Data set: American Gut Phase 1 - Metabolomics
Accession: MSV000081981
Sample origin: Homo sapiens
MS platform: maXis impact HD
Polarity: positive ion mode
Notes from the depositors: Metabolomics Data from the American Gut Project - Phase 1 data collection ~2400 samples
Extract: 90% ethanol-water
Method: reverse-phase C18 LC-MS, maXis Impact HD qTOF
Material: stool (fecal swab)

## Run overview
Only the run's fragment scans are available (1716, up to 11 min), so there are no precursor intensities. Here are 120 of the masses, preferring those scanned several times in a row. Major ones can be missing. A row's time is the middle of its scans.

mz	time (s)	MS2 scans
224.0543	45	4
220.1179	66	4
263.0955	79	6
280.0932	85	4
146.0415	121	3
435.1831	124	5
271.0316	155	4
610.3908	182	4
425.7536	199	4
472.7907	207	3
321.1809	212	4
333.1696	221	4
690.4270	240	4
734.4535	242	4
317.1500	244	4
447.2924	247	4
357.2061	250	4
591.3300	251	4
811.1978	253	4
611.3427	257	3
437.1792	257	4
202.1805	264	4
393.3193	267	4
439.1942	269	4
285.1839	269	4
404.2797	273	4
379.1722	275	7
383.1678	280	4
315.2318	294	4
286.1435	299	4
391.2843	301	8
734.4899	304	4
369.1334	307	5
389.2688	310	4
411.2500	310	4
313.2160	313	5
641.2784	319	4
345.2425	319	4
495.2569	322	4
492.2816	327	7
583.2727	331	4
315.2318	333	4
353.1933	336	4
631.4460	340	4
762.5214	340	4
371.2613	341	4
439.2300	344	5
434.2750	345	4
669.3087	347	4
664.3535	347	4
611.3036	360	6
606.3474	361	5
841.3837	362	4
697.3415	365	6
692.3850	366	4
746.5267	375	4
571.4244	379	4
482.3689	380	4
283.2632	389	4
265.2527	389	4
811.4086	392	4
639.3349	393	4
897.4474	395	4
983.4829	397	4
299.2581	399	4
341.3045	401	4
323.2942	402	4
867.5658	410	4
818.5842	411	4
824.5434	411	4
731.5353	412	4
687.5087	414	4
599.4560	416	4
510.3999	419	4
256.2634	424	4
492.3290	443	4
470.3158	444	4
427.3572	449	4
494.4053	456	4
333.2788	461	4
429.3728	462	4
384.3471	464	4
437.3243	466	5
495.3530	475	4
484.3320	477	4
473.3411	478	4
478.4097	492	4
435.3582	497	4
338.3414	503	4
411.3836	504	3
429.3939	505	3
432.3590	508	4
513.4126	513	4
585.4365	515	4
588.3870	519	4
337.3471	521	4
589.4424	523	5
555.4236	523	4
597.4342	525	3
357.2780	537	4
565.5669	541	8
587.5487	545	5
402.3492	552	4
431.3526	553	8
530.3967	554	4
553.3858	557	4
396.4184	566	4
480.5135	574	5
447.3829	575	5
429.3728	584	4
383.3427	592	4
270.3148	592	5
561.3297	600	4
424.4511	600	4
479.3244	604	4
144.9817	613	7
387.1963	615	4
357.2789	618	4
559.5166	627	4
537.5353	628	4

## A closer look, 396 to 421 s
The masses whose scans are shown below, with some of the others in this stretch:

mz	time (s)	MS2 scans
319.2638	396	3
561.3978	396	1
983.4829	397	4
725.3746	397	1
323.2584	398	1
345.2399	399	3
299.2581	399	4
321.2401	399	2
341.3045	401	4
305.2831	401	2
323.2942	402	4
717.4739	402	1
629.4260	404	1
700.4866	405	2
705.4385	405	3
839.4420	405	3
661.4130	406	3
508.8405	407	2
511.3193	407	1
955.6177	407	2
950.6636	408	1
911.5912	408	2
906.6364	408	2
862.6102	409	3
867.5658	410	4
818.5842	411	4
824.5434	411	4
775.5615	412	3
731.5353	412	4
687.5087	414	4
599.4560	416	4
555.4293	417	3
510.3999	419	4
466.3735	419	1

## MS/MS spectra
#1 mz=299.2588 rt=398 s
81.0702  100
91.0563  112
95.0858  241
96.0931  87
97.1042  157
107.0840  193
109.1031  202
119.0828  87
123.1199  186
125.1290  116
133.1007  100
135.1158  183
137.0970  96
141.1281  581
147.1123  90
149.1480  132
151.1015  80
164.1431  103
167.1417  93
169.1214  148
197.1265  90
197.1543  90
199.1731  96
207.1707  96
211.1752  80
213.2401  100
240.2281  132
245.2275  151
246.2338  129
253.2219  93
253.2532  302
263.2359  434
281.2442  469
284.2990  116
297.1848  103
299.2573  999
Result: The ion is C18H35O3+.

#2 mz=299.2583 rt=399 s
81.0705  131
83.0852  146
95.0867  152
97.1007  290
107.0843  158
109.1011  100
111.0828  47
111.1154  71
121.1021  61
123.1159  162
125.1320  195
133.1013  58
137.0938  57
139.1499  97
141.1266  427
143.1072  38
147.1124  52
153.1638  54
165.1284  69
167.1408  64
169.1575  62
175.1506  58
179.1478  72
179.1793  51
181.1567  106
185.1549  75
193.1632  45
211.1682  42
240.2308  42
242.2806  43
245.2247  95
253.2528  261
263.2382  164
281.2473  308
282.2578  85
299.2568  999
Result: Ion C18H35O3+, likely [M+H]+ of C18H34O3; structure open.
Ranked candidates for C18H34O3 [M+H]+:
26% 10-Oxooctadecanoic acid, CCCCCCCCC(=O)CCCCCCCCC(=O)O
5% FA 18:1+1O, CCCCCCCCC1OC1CCCCCCCC(=O)O
69% not listed
Fragment ions:
m/z 299.2568 C18H35O3+ (precursor)
m/z 281.2473 C18H33O2+ (loss of H2O)
m/z 253.2528 C17H33O+ (loss of CH2O2)
m/z 245.2247 C18H29+ (loss of 3 H2O)
m/z 211.1682 C13H23O2+ (loss of C5H12O)
m/z 179.1793 C13H23+
m/z 169.1575 C11H21O+
m/z 153.1638 C11H21+
m/z 143.1072 C8H15O2+
m/z 141.1266 C9H17O+
m/z 133.1013 C10H13+
m/z 125.1320 C9H17+
m/z 123.1159 C9H15+
m/z 109.1011 C8H13+
m/z 97.1007 C7H13+
m/z 83.0852 C6H11+
m/z 81.0705 C6H9+

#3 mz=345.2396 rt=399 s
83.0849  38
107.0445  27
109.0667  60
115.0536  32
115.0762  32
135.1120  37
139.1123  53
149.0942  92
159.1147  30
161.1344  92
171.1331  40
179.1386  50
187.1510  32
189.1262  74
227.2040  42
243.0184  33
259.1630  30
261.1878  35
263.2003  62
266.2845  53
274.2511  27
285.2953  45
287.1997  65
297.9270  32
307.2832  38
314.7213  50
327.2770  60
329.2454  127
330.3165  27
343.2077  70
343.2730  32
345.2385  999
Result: Best ion formula, uncertain: C20H34NaO3+. Another ion of the same compound would help confirm this.

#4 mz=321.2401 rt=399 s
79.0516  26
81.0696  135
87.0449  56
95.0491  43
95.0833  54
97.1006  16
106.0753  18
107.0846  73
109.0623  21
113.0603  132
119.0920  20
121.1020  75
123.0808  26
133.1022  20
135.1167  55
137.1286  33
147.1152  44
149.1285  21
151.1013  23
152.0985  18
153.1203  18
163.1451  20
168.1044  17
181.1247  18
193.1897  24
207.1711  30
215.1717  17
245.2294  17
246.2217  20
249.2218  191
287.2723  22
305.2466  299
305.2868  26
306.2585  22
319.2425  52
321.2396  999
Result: Appears at about the same time as scan 2, and together they fit one molecule, C18H34O3, as [M+H]+ there and [M+Na]+ here. The ion is then C18H34NaO3+.
Ranked candidates for C18H34O3 [M+Na]+:
10% FA 18:1+1O, CCCCCCCCC1OC1CCCCCCCC(=O)O
5% methyl 2-tetradecyloxirane-2-carboxylate, CCCCCCCCCCCCCCC1(C(=O)OC)CO1
85% not listed
Fragment ions:
m/z 321.2396 C18H34NaO3+ (precursor)
m/z 249.2218 C17H29O+
m/z 207.1711 C12H24NaO+
m/z 135.1167 C10H15+
m/z 123.0808 C8H11O+
m/z 113.0603 C6H9O2+
m/z 109.0623 C5H10NaO+
m/z 107.0846 C8H11+
m/z 97.1006 C7H13+
m/z 95.0491 C6H7O+
m/z 81.0696 C6H9+

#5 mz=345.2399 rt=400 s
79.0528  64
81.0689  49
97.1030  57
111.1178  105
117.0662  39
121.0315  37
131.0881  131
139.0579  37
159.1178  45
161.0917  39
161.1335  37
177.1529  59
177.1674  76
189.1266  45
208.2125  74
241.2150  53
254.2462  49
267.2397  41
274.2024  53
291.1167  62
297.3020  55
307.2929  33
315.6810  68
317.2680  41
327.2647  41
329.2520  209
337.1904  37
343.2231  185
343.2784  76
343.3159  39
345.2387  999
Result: The ion is C20H34NaO3+. Another ion of the same compound would help confirm this.

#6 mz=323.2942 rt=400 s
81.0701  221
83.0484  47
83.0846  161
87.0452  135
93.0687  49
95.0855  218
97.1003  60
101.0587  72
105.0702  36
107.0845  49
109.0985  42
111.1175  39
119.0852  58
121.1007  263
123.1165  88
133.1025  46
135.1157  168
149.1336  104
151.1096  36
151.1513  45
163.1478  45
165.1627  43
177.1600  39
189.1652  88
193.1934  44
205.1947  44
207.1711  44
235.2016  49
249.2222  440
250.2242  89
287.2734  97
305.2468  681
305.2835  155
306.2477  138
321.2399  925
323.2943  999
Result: The ion is C21H39O2+. A better scan would help confirm this.

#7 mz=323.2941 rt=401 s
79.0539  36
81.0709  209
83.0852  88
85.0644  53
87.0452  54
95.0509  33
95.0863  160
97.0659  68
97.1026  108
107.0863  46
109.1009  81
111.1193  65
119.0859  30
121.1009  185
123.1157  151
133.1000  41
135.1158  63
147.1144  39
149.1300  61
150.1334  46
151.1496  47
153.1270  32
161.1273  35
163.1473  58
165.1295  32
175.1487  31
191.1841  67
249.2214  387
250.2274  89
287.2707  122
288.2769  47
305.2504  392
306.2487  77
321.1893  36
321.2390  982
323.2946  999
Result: The ion is C21H39O2+. A better scan would help confirm this.

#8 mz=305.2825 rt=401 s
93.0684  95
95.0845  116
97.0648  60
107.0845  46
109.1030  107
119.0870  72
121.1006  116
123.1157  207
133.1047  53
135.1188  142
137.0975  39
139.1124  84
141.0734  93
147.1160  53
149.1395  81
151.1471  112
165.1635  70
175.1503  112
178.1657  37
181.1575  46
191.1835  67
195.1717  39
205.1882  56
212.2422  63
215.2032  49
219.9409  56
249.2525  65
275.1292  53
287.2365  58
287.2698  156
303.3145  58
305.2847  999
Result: Best ion formula, uncertain: C21H37O+.

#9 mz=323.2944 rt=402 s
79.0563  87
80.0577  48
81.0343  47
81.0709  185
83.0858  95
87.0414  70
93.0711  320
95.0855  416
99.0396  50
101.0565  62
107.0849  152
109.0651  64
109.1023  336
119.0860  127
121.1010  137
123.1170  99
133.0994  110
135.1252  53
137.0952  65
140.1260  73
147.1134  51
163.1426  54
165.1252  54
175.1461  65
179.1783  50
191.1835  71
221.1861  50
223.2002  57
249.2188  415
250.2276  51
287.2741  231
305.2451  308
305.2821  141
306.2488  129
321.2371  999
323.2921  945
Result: The ion is C21H39O2+.

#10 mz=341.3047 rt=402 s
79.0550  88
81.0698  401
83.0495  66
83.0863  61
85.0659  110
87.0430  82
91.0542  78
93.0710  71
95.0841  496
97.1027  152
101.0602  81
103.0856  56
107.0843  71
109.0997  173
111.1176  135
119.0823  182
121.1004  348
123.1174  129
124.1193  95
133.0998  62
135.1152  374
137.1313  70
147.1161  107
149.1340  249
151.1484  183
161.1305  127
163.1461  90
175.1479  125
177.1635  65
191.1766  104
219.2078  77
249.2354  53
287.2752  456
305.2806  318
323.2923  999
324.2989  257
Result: The ion is C21H41O3+. A better scan would help confirm this.

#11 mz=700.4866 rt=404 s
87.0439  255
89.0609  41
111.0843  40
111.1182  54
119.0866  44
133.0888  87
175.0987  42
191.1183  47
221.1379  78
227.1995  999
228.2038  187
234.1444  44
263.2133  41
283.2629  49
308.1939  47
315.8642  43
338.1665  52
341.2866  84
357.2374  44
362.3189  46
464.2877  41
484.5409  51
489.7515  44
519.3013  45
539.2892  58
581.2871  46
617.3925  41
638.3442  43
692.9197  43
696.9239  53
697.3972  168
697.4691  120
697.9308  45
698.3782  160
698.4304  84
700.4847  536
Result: Tentatively CCCCCCCCCCCC(=O)OCCOCCOCCOCCOCCOCCOCCOCCOCCOCCOC(C)=O or a related isomer (C34H66O13, [M+NH4]+). A better scan would help confirm this.
Fragment ions:
m/z 700.4847 C34H70NO13+ (precursor)
m/z 519.3013 C22H47O13+
m/z 283.2629 C18H35O2+
m/z 227.1995 C14H27O2+
m/z 221.1379 C10H21O5+
m/z 87.0439 C4H7O2+

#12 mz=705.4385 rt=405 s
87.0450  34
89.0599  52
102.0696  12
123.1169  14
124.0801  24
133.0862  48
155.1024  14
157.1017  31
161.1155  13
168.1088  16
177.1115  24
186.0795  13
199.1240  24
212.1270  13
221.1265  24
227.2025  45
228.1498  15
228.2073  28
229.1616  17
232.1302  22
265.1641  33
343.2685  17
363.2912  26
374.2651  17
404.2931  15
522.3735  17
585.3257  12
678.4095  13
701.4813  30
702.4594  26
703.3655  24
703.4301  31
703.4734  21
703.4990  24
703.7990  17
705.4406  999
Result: Elutes with scan 11, and the two masses fit one molecule, C34H66O13, as [M+NH4]+ there and [M+Na]+ here. The ion is then C34H66NaO13+.

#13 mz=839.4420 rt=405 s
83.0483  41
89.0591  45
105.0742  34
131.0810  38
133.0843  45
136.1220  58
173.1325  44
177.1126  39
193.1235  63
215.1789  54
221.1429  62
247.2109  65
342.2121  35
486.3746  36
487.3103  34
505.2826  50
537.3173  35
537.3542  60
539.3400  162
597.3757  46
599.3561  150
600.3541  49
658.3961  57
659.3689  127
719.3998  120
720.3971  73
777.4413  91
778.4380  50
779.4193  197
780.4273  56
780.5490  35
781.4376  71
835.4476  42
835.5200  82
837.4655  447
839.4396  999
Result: Best ion formula, uncertain: C41H68NaO16+. A better scan would help confirm this.
Fragment ions:
m/z 839.4396 C41H68NaO16+ (precursor)
m/z 777.4413 C40H66NaO13+ (loss of CH2O3)
m/z 599.3561 C33H52NaO8+
m/z 597.3757 C34H54NaO7+
m/z 539.3400 C26H51O11+
m/z 537.3542 C32H50NaO5+
m/z 537.3173 C31H46NaO6+
m/z 505.2826 C21H45O13+
m/z 487.3103 C22H47O11+
m/z 215.1789 C16H23+
m/z 177.1126 C8H17O4+
m/z 173.1325 C13H17+
m/z 89.0591 C4H9O2+
m/z 83.0483 C5H7O+

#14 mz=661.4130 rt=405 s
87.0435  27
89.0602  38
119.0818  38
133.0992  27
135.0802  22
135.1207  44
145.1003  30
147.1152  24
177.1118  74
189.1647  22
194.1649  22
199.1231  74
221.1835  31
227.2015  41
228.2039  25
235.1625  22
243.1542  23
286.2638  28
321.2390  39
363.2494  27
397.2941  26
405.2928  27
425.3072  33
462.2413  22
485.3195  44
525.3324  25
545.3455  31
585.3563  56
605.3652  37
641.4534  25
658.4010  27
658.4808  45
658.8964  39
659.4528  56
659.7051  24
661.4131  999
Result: Best ion formula, uncertain: C34H61O12+. A better scan would help confirm this.

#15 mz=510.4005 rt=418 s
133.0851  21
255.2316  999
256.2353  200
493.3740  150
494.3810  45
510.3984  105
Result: Tentatively CCCCCCCCCCCCCC(=O)OCCOCCOCCOCCOCCOCCO or a related isomer (C26H52O8, [M+NH4]+). Likely class: Fatty Acyls.
Fragment ions:
m/z 510.3984 C26H56NO8+ (precursor)
m/z 493.3740 C26H53O8+ (loss of NH3)
m/z 255.2316 C16H31O2+

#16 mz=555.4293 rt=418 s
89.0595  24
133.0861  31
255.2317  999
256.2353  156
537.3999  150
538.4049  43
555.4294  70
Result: Best ion formula, uncertain: C29H61O9+. The selected precursor is its M+2 isotope peak.

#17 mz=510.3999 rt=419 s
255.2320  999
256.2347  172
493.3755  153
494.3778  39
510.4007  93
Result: Tentatively CCCCCCCCCCCCCC(=O)OCCOCCOCCOCCOCCOCCO or a related isomer (C26H52O8, [M+NH4]+). Likely class: Fatty Acyls.
Fragment ions:
m/z 510.4007 C26H56NO8+ (precursor)
m/z 493.3755 C26H53O8+ (loss of NH3)
m/z 255.2320 C16H31O2+

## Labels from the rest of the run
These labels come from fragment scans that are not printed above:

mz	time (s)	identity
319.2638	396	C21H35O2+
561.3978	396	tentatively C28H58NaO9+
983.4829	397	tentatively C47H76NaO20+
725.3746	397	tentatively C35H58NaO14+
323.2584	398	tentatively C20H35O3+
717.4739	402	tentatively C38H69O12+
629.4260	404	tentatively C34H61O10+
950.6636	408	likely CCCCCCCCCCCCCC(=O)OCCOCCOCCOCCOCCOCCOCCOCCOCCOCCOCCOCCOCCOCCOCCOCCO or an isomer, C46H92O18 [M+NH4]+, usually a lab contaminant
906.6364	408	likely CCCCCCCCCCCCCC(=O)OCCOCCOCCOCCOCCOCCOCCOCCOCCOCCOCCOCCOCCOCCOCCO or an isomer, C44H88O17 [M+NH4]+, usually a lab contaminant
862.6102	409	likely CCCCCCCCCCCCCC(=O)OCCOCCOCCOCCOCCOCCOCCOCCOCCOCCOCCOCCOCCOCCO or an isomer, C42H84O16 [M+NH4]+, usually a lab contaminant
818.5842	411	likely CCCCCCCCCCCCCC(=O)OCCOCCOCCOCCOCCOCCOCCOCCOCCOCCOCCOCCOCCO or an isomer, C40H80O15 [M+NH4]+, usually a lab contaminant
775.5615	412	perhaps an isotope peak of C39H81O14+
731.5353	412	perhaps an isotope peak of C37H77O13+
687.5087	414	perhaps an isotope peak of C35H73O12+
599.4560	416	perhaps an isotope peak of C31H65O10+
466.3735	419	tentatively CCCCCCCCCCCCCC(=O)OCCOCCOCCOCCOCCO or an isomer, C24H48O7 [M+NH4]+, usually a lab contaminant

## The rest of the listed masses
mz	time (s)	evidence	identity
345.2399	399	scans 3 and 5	tentatively C20H34NaO3+
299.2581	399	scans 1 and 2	probably C18H34O3 [M+H]+
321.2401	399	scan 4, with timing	probably [M+Na]+ of the molecule that gives 299.2581 (C18H34O3)
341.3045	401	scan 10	probably C21H41O3+
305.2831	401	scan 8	tentatively C21H37O+
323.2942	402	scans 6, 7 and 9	probably C21H39O2+
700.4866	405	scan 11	tentatively CCCCCCCCCCCC(=O)OCCOCCOCCOCCOCCOCCOCCOCCOCCOCCOC(C)=O or an isomer, C34H66O13 [M+NH4]+, usually a lab contaminant
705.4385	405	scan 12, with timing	probably [M+Na]+ of the molecule that gives 700.4866 (C34H66O13), usually a lab contaminant
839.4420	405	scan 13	tentatively C41H68NaO16+
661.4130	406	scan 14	tentatively C34H61O12+
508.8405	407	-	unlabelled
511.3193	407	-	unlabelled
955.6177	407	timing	probably [M+Na]+ of the molecule that gives 950.6636 (C46H92O18), usually a lab contaminant
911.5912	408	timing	probably [M+Na]+ of the molecule that gives 906.6364 (C44H88O17), usually a lab contaminant
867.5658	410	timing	probably [M+Na]+ of the molecule that gives 862.6102 (C42H84O16), usually a lab contaminant
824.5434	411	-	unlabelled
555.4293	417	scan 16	perhaps an isotope peak of C29H61O9+
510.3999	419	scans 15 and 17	tentatively CCCCCCCCCCCCCC(=O)OCCOCCOCCOCCOCCOCCO or an isomer, C26H52O8 [M+NH4]+, usually a lab contaminant

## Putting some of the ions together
- At 399 s, 2 masses probably come from one molecule, C18H34O3: 299.2581 [M+H]+ and 321.2401 [M+Na]+.
- At 405 s, 2 masses probably come from one molecule, tentatively CCCCCCCCCCCC(=O)OCCOCCOCCOCCOCCOCCOCCOCCOCCOCCOC(C)=O or an isomer (C34H66O13), usually a lab contaminant: 700.4866 [M+NH4]+ and 705.4385 [M+Na]+.
- At 408 s, 2 masses probably come from one molecule, likely CCCCCCCCCCCCCC(=O)OCCOCCOCCOCCOCCOCCOCCOCCOCCOCCOCCOCCOCCOCCOCCOCCO or an isomer (C46H92O18), usually a lab contaminant: 950.6636 [M+NH4]+ and 955.6177 [M+Na]+.
- At 408 s, 2 masses probably come from one molecule, likely CCCCCCCCCCCCCC(=O)OCCOCCOCCOCCOCCOCCOCCOCCOCCOCCOCCOCCOCCOCCOCCO or an isomer (C44H88O17), usually a lab contaminant: 906.6364 [M+NH4]+ and 911.5912 [M+Na]+.
- At 409 s, 2 masses probably come from one molecule, likely CCCCCCCCCCCCCC(=O)OCCOCCOCCOCCOCCOCCOCCOCCOCCOCCOCCOCCOCCOCCO or an isomer (C42H84O16), usually a lab contaminant: 862.6102 [M+NH4]+ and 867.5658 [M+Na]+.